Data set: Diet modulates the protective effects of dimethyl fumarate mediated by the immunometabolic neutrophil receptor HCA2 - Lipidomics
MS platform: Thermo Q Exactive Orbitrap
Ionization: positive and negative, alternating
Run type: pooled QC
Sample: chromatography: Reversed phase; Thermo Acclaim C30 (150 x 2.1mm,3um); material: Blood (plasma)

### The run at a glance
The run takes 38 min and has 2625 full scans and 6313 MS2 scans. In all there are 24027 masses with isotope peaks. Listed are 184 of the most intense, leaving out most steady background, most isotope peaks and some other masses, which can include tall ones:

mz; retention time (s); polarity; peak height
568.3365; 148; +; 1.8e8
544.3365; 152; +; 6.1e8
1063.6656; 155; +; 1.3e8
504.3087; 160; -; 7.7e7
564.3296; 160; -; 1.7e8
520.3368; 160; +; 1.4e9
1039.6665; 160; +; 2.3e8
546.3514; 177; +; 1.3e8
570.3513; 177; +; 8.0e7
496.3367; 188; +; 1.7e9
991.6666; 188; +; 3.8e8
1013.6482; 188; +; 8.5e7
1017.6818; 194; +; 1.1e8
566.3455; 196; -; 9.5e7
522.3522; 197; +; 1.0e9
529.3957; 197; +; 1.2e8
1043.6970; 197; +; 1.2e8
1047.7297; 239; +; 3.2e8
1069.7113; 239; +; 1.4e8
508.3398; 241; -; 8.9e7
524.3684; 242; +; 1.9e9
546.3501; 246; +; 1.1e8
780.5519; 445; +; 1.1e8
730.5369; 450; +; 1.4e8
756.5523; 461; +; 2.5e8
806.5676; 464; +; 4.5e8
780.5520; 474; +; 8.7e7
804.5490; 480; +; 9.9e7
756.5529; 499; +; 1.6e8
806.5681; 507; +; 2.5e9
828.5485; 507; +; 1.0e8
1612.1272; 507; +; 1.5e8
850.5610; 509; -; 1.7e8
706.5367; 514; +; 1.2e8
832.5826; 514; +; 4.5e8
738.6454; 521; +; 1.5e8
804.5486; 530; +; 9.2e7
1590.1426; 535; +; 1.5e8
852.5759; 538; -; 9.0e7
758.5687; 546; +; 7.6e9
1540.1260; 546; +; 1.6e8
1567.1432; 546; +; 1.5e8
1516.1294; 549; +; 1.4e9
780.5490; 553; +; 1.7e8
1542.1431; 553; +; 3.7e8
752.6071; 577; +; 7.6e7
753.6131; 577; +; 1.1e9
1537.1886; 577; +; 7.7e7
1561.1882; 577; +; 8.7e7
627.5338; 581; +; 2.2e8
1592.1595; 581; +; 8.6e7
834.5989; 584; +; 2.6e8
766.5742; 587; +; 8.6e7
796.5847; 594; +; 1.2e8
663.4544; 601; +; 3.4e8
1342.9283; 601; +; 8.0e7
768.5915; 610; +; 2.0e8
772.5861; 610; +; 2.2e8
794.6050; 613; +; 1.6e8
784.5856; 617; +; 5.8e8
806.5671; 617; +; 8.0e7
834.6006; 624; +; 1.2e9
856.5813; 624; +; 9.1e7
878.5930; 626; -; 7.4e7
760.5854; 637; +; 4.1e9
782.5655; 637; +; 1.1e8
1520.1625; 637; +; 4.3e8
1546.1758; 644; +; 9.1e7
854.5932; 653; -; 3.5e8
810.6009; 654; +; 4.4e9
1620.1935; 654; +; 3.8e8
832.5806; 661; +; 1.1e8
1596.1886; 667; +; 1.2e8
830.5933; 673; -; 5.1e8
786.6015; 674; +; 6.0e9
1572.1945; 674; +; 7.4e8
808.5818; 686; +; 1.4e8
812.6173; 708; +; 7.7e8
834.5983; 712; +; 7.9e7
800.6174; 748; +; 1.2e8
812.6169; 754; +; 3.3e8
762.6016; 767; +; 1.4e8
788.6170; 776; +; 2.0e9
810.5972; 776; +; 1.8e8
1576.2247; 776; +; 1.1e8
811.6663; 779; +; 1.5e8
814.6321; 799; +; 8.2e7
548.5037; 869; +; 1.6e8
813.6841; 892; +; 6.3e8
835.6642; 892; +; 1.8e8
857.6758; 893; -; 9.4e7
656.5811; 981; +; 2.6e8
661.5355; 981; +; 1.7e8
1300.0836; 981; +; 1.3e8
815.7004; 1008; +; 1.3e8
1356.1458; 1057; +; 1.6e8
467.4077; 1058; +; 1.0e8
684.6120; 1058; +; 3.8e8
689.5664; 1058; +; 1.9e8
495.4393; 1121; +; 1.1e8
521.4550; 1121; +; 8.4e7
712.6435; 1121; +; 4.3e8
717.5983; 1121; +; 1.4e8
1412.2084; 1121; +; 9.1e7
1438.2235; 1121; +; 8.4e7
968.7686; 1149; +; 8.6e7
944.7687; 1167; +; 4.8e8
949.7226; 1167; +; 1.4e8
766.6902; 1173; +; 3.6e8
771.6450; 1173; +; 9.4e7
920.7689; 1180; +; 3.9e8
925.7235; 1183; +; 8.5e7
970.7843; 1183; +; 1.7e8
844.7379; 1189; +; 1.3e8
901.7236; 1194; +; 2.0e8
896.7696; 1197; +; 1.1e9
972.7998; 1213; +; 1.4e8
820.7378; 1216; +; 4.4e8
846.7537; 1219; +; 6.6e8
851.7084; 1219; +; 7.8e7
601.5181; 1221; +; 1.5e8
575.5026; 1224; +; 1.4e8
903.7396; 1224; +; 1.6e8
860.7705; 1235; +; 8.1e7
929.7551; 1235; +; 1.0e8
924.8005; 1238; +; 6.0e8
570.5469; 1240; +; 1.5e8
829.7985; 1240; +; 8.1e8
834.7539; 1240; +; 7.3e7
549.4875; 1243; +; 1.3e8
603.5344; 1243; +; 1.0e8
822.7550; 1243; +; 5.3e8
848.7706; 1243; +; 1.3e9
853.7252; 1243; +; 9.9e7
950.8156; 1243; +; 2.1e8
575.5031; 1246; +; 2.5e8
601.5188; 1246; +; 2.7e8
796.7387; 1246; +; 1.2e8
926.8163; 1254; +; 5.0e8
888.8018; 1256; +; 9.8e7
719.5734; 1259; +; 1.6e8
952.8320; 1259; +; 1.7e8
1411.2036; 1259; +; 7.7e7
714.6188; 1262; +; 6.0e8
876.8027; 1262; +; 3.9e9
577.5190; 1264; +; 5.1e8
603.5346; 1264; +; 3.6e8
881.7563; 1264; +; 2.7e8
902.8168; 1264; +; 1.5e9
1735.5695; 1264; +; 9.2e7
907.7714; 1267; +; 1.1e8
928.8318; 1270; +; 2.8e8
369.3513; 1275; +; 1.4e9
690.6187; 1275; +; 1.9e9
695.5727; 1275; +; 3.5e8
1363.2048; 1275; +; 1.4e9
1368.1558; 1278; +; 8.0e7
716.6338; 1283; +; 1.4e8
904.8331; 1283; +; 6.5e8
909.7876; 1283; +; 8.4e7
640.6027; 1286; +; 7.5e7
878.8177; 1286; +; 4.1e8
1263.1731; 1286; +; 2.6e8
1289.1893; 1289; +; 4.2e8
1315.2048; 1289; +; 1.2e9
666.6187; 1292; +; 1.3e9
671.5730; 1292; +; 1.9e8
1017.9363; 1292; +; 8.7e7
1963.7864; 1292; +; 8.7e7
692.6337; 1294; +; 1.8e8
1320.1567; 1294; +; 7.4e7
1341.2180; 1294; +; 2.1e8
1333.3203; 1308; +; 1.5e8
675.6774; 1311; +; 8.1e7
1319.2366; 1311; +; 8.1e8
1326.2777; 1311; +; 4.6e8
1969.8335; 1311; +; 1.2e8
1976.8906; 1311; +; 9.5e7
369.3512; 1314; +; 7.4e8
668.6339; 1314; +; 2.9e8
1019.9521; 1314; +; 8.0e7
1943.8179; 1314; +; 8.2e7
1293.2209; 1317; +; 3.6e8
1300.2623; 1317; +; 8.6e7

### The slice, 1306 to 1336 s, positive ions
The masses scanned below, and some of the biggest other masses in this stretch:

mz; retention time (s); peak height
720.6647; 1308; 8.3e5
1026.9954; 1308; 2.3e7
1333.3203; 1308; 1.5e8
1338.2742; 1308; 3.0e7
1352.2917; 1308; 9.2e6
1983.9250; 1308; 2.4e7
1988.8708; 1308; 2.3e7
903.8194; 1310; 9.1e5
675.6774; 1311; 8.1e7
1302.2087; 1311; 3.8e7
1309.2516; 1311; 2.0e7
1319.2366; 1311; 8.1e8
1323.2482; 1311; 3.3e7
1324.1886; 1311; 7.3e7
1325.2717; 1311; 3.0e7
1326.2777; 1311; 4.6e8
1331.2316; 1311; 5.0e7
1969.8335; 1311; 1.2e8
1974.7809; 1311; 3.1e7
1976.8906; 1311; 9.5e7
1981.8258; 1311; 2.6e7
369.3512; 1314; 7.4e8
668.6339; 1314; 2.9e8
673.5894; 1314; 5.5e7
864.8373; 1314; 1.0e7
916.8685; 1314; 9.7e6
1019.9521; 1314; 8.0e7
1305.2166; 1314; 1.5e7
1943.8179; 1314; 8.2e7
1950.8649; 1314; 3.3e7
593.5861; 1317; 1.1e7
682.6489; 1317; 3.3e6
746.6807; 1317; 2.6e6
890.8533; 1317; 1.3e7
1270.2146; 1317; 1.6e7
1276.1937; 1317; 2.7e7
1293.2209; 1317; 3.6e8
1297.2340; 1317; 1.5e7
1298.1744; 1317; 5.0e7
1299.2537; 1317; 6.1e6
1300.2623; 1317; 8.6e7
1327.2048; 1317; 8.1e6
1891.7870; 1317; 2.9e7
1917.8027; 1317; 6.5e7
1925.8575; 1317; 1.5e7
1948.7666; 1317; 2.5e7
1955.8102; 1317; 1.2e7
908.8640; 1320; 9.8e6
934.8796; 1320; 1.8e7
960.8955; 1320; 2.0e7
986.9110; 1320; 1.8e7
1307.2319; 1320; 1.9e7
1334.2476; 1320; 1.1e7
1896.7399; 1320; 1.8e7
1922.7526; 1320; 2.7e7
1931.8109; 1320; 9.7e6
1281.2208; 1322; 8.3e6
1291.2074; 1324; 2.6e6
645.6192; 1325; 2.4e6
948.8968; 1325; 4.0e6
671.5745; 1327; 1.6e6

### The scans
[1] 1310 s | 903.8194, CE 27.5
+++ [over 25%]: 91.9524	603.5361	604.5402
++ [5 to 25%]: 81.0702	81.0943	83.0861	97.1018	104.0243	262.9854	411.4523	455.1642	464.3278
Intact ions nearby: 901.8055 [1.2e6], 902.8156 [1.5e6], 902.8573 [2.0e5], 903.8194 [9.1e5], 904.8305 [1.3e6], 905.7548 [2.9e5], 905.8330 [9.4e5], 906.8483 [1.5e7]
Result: The ion is C57H108NO6+. What was isolated is the M+1 isotope of that ion.

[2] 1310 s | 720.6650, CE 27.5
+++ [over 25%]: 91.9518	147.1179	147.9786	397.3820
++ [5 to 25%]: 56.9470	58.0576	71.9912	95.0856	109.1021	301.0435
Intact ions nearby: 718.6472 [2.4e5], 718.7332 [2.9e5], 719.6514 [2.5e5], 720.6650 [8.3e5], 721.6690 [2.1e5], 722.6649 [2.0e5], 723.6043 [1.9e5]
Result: Best ion formula, uncertain: C49H86NO2+. Much of the strong signal is not assigned to this ion.

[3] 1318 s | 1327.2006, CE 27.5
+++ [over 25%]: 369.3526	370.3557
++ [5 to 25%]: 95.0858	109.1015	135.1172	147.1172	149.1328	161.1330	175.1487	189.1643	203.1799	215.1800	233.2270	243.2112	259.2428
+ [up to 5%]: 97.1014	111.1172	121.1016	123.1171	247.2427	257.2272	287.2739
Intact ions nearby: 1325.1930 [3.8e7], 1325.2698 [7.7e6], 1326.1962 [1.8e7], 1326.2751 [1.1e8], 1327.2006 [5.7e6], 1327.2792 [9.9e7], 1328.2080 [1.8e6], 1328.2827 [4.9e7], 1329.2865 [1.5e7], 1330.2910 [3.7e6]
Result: By mass alone: 161.1330 C12H17+, 149.1328 C11H17+, 147.1172 C11H15+, 135.1172 C10H15+, 109.1015 C8H13+, 95.0858 C7H11+. No confident formula. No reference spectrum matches. The spectrum may be mixed.

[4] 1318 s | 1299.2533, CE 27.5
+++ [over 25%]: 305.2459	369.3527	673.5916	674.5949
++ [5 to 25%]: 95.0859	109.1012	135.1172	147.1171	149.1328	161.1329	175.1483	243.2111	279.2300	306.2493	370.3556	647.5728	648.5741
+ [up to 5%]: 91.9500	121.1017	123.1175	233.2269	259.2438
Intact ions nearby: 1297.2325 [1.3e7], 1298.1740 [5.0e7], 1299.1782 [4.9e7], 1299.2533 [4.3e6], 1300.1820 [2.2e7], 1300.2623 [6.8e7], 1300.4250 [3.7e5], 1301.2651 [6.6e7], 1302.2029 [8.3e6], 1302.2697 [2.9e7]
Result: By mass alone: 161.1329 C12H17+, 149.1328 C11H17+, 147.1171 C11H15+, 135.1172 C10H15+, 109.1012 C8H13+, 95.0859 C7H11+. No confident formula. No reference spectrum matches. The spectrum may be mixed.

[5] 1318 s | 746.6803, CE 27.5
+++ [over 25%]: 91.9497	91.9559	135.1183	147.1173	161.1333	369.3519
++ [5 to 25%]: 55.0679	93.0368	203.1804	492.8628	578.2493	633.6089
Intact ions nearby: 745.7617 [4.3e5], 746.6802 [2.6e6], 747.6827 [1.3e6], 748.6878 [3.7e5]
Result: Level 3: CE 24:4 | C51H84O2 | [M+NH4]+.
Peak assignments:
- m/z 135.1183 C10H15+
- m/z 147.1173 C11H15+
- m/z 161.1333 C12H17+
- m/z 203.1804 C15H23+
- m/z 369.3519 C27H45+

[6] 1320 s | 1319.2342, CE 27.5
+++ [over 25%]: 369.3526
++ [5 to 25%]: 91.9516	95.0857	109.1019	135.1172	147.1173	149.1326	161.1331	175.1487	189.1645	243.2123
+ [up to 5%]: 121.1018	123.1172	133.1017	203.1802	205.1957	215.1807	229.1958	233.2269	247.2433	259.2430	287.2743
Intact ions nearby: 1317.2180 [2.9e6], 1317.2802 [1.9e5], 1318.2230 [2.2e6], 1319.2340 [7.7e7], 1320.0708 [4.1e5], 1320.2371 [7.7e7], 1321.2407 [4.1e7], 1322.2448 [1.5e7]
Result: Best ion formula, uncertain: C90H160NO4+. Another ion of the same compound would help confirm this.
Peak assignments:
- m/z 95.0857 C7H11+
- m/z 109.1019 C8H13+
- m/z 121.1018 C9H13+
- m/z 133.1017 C10H13+
- m/z 135.1172 C10H15+
- m/z 147.1173 C11H15+
- m/z 149.1326 C11H17+
- m/z 161.1331 C12H17+
- m/z 175.1487 C13H19+
- m/z 189.1645 C14H21+
- m/z 203.1802 C15H23+
- m/z 229.1958 C17H25+
- m/z 233.2269 C17H29+
- m/z 243.2123 C18H27+
- m/z 247.2433 C18H31+
- m/z 287.2743 C21H35+
- m/z 369.3526 C27H45+

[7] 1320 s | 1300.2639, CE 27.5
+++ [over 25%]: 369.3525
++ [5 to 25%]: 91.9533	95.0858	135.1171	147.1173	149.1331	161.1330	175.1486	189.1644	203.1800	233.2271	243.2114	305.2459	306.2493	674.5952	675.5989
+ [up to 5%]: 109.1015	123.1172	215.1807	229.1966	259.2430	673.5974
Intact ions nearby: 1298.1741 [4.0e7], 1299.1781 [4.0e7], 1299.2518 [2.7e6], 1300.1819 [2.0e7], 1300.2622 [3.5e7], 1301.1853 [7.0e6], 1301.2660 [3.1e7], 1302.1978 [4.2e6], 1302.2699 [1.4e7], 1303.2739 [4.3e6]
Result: By mass alone: 161.1330 C12H17+, 149.1331 C11H17+, 147.1173 C11H15+, 135.1171 C10H15+, 95.0858 C7H11+. No confident formula. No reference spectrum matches.

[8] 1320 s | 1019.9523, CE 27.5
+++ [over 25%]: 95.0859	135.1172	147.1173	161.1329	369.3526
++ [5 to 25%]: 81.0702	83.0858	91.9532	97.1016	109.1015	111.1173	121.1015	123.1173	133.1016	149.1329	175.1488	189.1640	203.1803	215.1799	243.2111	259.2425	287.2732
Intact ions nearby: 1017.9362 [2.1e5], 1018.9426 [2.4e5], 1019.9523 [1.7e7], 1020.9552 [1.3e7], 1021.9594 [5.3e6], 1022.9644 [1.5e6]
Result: By mass alone: 161.1329 C12H17+, 149.1329 C11H17+, 147.1173 C11H15+, 135.1172 C10H15+, 133.1016 C10H13+, 123.1173 C9H15+, 121.1015 C9H13+, 111.1173 C8H15+, 109.1015 C8H13+, 97.1016 C7H13+, 95.0859 C7H11+, 83.0858 C6H11+, 81.0702 C6H9+. No confident formula. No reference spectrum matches.

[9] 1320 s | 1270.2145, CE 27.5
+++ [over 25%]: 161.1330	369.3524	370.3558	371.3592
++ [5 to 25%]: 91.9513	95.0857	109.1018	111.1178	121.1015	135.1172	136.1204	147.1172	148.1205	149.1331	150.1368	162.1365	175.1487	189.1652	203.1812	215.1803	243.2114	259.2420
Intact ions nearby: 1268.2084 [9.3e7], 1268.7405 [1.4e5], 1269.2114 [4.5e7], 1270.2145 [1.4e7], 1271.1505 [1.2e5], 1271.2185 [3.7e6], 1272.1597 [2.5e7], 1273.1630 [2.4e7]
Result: By mass alone: 161.1330 C12H17+, 149.1331 C11H17+, 147.1172 C11H15+, 135.1172 C10H15+, 121.1015 C9H13+, 111.1178 C8H15+, 109.1018 C8H13+, 95.0857 C7H11+. No confident formula. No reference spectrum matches.

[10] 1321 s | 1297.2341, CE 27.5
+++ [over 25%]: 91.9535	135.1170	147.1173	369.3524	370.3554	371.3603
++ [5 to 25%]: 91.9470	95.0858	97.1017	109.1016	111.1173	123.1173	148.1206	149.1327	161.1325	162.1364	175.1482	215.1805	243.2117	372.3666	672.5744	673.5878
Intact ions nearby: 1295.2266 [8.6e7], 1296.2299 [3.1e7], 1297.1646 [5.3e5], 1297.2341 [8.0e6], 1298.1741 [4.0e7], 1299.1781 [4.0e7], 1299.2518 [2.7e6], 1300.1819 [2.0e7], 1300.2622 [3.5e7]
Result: By mass alone: 149.1327 C11H17+, 147.1173 C11H15+, 135.1170 C10H15+, 123.1173 C9H15+, 111.1173 C8H15+, 109.1016 C8H13+, 97.1017 C7H13+, 95.0858 C7H11+. No confident formula. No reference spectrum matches.

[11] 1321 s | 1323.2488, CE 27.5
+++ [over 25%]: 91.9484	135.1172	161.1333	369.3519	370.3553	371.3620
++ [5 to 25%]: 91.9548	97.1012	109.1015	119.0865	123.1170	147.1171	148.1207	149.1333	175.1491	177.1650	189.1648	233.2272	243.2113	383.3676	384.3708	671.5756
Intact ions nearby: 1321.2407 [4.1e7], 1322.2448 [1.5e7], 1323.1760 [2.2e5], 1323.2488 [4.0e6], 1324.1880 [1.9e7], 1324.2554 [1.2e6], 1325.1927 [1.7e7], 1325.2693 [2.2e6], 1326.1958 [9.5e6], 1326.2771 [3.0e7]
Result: By mass alone: 161.1333 C12H17+, 149.1333 C11H17+, 147.1171 C11H15+, 135.1172 C10H15+, 123.1170 C9H15+, 119.0865 C9H11+, 109.1015 C8H13+, 97.1012 C7H13+. No confident formula. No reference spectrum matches.

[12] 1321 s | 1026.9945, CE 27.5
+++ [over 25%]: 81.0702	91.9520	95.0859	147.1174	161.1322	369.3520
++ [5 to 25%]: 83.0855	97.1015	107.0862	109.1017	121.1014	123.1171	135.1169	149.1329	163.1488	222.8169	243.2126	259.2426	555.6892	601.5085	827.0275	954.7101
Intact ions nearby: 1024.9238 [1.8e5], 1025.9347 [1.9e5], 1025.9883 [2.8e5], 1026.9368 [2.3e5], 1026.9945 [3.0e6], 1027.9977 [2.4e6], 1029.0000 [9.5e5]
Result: Best ion formula, uncertain: C71H128NO2+.
Peak assignments:
- m/z 81.0702 C6H9+
- m/z 83.0855 C6H11+
- m/z 95.0859 C7H11+
- m/z 97.1015 C7H13+
- m/z 107.0862 C8H11+
- m/z 109.1017 C8H13+
- m/z 121.1014 C9H13+
- m/z 123.1171 C9H15+
- m/z 135.1169 C10H15+
- m/z 147.1174 C11H15+
- m/z 149.1329 C11H17+
- m/z 161.1322 C12H17+
- m/z 163.1488 C12H19+
- m/z 243.2126 C18H27+
- m/z 259.2426 C19H31+
- m/z 369.3520 C27H45+

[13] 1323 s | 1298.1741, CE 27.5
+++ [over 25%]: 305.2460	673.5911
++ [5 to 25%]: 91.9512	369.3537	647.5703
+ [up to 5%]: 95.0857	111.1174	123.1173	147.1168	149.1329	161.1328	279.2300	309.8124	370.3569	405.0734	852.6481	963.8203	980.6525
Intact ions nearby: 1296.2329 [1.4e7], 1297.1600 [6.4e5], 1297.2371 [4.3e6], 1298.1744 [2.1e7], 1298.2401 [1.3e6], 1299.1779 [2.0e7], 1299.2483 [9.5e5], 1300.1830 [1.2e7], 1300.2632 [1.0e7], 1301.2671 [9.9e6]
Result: The ion is C90H153O4+. Another ion of the same compound would help confirm this. Much of the strong signal is not assigned to this ion.

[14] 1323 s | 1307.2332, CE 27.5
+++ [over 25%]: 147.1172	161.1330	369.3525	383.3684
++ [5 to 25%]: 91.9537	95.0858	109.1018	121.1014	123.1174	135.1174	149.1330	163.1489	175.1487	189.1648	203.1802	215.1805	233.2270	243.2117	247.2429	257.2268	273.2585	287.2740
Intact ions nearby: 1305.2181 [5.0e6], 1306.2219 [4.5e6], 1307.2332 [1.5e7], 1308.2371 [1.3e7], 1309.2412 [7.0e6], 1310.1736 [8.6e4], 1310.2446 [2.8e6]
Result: By mass alone: 163.1489 C12H19+, 161.1330 C12H17+, 149.1330 C11H17+, 147.1172 C11H15+, 135.1174 C10H15+, 123.1174 C9H15+, 121.1014 C9H13+, 109.1018 C8H13+, 95.0858 C7H11+. No confident formula. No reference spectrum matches.

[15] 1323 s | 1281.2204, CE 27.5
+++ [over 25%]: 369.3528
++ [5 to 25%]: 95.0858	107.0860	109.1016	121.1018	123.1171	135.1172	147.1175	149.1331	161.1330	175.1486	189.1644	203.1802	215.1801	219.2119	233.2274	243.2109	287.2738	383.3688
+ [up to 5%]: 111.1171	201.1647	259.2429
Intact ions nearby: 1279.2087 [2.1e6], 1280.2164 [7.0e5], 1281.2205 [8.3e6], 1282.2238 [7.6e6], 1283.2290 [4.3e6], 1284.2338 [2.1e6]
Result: By mass alone: 161.1330 C12H17+, 149.1331 C11H17+, 147.1175 C11H15+, 135.1172 C10H15+, 123.1171 C9H15+, 121.1018 C9H13+, 109.1016 C8H13+, 107.0860 C8H11+, 95.0858 C7H11+. No confident formula. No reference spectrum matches.

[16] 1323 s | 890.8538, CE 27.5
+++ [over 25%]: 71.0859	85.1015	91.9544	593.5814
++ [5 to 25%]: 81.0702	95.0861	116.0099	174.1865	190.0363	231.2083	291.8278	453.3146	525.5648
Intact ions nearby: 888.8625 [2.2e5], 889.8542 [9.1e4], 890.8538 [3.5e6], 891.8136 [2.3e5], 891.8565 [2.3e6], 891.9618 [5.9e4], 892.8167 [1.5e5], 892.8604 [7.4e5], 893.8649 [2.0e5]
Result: Best ion formula, uncertain: C57H112NO5+.
Peak assignments:
- m/z 71.0859 C5H11+
- m/z 81.0702 C6H9+
- m/z 85.1015 C6H13+
- m/z 95.0861 C7H11+
- m/z 174.1865 C10H24NO+
- m/z 525.5648 C35H73O2+

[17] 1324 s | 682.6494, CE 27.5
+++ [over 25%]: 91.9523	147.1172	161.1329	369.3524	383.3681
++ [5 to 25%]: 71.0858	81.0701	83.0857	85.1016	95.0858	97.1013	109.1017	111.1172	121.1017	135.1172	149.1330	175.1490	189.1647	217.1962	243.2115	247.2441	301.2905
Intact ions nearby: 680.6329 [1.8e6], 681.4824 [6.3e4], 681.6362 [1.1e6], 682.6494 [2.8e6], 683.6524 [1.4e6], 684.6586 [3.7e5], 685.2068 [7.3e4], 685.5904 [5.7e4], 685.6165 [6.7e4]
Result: [M+NH4]+ of C46H80O2; probably SE 28:1/18:1, CCCCCCCCC=CCCCCCCCC(=O)OC1CCC2(C)C(=CCC3C2CCC2(C)C(C(C)CCC(C)C(C)C)CCC32)C1 or a near isomer. Likely class: Steroids and steroid derivatives.
Peak assignments:
- m/z 71.0858 C5H11+
- m/z 81.0701 C6H9+
- m/z 83.0857 C6H11+
- m/z 85.1016 C6H13+
- m/z 95.0858 C7H11+
- m/z 97.1013 C7H13+
- m/z 109.1017 C8H13+
- m/z 111.1172 C8H15+
- m/z 121.1017 C9H13+
- m/z 135.1172 C10H15+
- m/z 147.1172 C11H15+
- m/z 149.1330 C11H17+
- m/z 161.1329 C12H17+
- m/z 175.1490 C13H19+
- m/z 189.1647 C14H21+
- m/z 217.1962 C16H25+
- m/z 243.2115 C18H27+
- m/z 247.2441 C18H31+
- m/z 301.2905 C22H37+
- m/z 369.3524 C27H45+
- m/z 383.3681 C28H47+
Structure candidates for C46H80O2 [M+NH4]+, most likely first:
- SE 28:1/18:1, CCCCCCCCC=CCCCCCCCC(=O)OC1CCC2(C)C(=CCC3C2CCC2(C)C(C(C)CCC(C)C(C)C)CCC32)C1: 11%
- CCCCCCCCCC=CCCCCCC(=O)OC1CCC2(C)C(=CCC3C2CCC2(C)C(C(C)CCC(CC)C(C)C)CCC32)C1: 4%
- none of these: 85%

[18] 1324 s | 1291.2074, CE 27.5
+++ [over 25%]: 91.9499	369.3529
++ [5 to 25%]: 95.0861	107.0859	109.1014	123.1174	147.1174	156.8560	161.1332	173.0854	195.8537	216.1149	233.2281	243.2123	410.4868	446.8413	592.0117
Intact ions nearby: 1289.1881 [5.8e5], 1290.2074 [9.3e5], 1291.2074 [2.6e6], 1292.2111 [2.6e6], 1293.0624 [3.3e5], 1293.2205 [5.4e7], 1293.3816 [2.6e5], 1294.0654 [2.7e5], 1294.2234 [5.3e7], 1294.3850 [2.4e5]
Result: By mass alone: 161.1332 C12H17+, 147.1174 C11H15+, 123.1174 C9H15+, 109.1014 C8H13+, 107.0859 C8H11+, 95.0861 C7H11+. No confident formula. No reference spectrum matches.

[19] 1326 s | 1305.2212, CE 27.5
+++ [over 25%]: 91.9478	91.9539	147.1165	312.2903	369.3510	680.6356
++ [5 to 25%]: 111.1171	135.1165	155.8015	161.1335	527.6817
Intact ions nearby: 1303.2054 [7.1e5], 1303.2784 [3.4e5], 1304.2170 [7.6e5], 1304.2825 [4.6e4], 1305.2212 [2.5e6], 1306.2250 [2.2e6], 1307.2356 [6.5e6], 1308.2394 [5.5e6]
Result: By mass alone: 161.1335 C12H17+, 111.1171 C8H15+. No confident formula. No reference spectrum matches.

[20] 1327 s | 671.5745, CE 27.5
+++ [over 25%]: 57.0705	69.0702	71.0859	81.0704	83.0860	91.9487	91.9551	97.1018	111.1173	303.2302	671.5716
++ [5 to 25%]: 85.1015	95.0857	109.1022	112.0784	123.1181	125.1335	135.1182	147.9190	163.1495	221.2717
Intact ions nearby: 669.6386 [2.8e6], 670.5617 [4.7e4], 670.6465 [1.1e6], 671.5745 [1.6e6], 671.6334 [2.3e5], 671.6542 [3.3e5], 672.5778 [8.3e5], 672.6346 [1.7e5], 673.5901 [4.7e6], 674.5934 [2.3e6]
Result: Probably CE 18:2, C45H76O2, as [M+Na]+. Another ion of the same compound would help confirm this.
Peak assignments:
- m/z 57.0705 C4H9+
- m/z 69.0702 C5H9+
- m/z 71.0859 C5H11+
- m/z 81.0704 C6H9+
- m/z 83.0860 C6H11+
- m/z 85.1015 C6H13+
- m/z 95.0857 C7H11+
- m/z 97.1018 C7H13+
- m/z 109.1022 C8H13+
- m/z 111.1173 C8H15+
- m/z 123.1181 C9H15+
- m/z 125.1335 C9H17+
- m/z 135.1182 C10H15+
- m/z 163.1495 C12H19+
- m/z 303.2302 C18H32NaO2+
- m/z 671.5716 C45H76NaO2+ precursor

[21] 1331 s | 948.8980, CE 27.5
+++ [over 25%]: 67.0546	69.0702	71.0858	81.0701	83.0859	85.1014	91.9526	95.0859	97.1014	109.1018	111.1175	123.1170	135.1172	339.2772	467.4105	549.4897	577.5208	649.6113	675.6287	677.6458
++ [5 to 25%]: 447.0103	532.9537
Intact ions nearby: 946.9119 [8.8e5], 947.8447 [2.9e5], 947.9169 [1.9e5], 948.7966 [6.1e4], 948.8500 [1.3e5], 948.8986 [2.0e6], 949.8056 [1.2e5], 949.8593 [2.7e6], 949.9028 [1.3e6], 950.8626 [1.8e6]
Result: The ion is C60H118NO6+.
Peak assignments:
- m/z 67.0546 C5H7+
- m/z 69.0702 C5H9+
- m/z 71.0858 C5H11+
- m/z 81.0701 C6H9+
- m/z 83.0859 C6H11+
- m/z 85.1014 C6H13+
- m/z 95.0859 C7H11+
- m/z 97.1014 C7H13+
- m/z 109.1018 C8H13+
- m/z 111.1175 C8H15+
- m/z 123.1170 C9H15+
- m/z 135.1172 C10H15+
- m/z 467.4105 C29H55O4+
- m/z 549.4897 C35H65O4+
- m/z 577.5208 C37H69O4+
- m/z 649.6113 C42H81O4+
- m/z 675.6287 C44H83O4+
- m/z 677.6458 C44H85O4+

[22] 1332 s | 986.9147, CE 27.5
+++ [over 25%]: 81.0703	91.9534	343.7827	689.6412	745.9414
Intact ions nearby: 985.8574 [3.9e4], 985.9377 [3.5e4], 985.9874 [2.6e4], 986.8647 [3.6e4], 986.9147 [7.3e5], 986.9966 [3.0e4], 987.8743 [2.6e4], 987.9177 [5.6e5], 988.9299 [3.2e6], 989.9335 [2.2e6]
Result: The ion is C63H120NO6+. This scan alone may not settle the call. Much of the strong signal is not assigned to this ion.

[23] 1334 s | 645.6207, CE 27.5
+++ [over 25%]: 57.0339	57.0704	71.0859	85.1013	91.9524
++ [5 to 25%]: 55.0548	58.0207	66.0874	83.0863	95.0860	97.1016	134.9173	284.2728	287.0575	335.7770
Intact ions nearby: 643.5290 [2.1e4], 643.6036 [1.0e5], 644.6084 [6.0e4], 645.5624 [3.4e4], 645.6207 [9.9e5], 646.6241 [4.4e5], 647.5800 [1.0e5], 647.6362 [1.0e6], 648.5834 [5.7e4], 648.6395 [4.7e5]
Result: By mass alone: 97.1016 C7H13+, 95.0860 C7H11+, 85.1013 C6H13+, 83.0863 C6H11+, 71.0859 C5H11+, 57.0704 C4H9+, 57.0339 C3H5O+, 55.0548 C4H7+. Tentative formulas, best first: C43H81O3+ 0.33. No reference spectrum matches.

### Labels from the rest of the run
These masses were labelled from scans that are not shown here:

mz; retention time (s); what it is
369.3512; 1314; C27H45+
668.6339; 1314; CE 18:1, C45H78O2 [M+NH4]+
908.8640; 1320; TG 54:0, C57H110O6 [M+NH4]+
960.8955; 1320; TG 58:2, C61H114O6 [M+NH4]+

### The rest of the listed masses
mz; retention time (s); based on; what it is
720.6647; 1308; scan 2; tentatively C49H86NO2+ (the spectrum may be mixed)
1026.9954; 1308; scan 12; tentatively C71H128NO2+
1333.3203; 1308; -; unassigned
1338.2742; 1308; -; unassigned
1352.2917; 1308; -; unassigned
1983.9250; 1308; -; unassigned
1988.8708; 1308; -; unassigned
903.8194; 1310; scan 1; perhaps an isotope peak of C57H108NO6+
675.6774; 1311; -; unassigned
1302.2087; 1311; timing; probably [2M+H]+ of the molecule that gives 668.6339 (CE 18:1)
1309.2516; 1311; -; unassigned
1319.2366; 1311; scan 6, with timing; probably [2M+NH4]+ of the molecule that gives 668.6339 (CE 18:1)
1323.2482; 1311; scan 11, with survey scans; probably an isotope peak of 1319.2366
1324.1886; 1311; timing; probably [2M+Na]+ of the molecule that gives 668.6339 (CE 18:1)
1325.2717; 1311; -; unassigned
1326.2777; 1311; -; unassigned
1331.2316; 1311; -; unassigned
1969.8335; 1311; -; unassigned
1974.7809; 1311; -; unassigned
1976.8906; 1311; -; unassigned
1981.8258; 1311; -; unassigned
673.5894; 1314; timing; probably [M+Na]+ of the molecule that gives 668.6339 (CE 18:1)
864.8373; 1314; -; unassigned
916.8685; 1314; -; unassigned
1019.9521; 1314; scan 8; unassigned
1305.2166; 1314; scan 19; unassigned
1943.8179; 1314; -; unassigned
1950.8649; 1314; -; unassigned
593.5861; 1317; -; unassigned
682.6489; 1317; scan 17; likely SE 28:1/18:1 or an isomer, C46H80O2 [M+NH4]+
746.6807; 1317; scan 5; CE 24:4, C51H84O2 [M+NH4]+
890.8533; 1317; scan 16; tentatively C57H112NO5+
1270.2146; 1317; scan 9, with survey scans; probably an isotope peak of 1267.2051
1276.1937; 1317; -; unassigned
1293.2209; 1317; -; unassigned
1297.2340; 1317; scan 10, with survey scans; probably an isotope peak of 1293.2209
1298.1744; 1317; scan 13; probably C90H153O4+ (the spectrum may be mixed)
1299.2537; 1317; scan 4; unassigned
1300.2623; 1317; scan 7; unassigned
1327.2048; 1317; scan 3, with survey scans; probably an isotope peak of 1324.1886
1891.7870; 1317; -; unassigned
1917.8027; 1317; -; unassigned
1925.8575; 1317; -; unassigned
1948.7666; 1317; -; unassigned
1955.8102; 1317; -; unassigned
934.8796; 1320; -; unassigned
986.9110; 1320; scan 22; probably C63H120NO6+ (the spectrum may be mixed)
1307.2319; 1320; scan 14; unassigned
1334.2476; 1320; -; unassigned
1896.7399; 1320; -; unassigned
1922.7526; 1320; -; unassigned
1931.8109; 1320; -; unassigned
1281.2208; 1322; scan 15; unassigned
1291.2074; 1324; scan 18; unassigned
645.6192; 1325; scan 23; unassigned
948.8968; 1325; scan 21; C60H118NO6+
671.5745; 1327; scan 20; likely CE 18:2, C45H76O2 [M+Na]+

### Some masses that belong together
- At 1314 s, 5 masses probably come from one molecule, CE 18:1 (C45H78O2): 668.6339 [M+NH4]+, 673.5894 [M+Na]+, 1302.2087 [2M+H]+, 1324.1886 [2M+Na]+ and 1319.2366 [2M+NH4]+.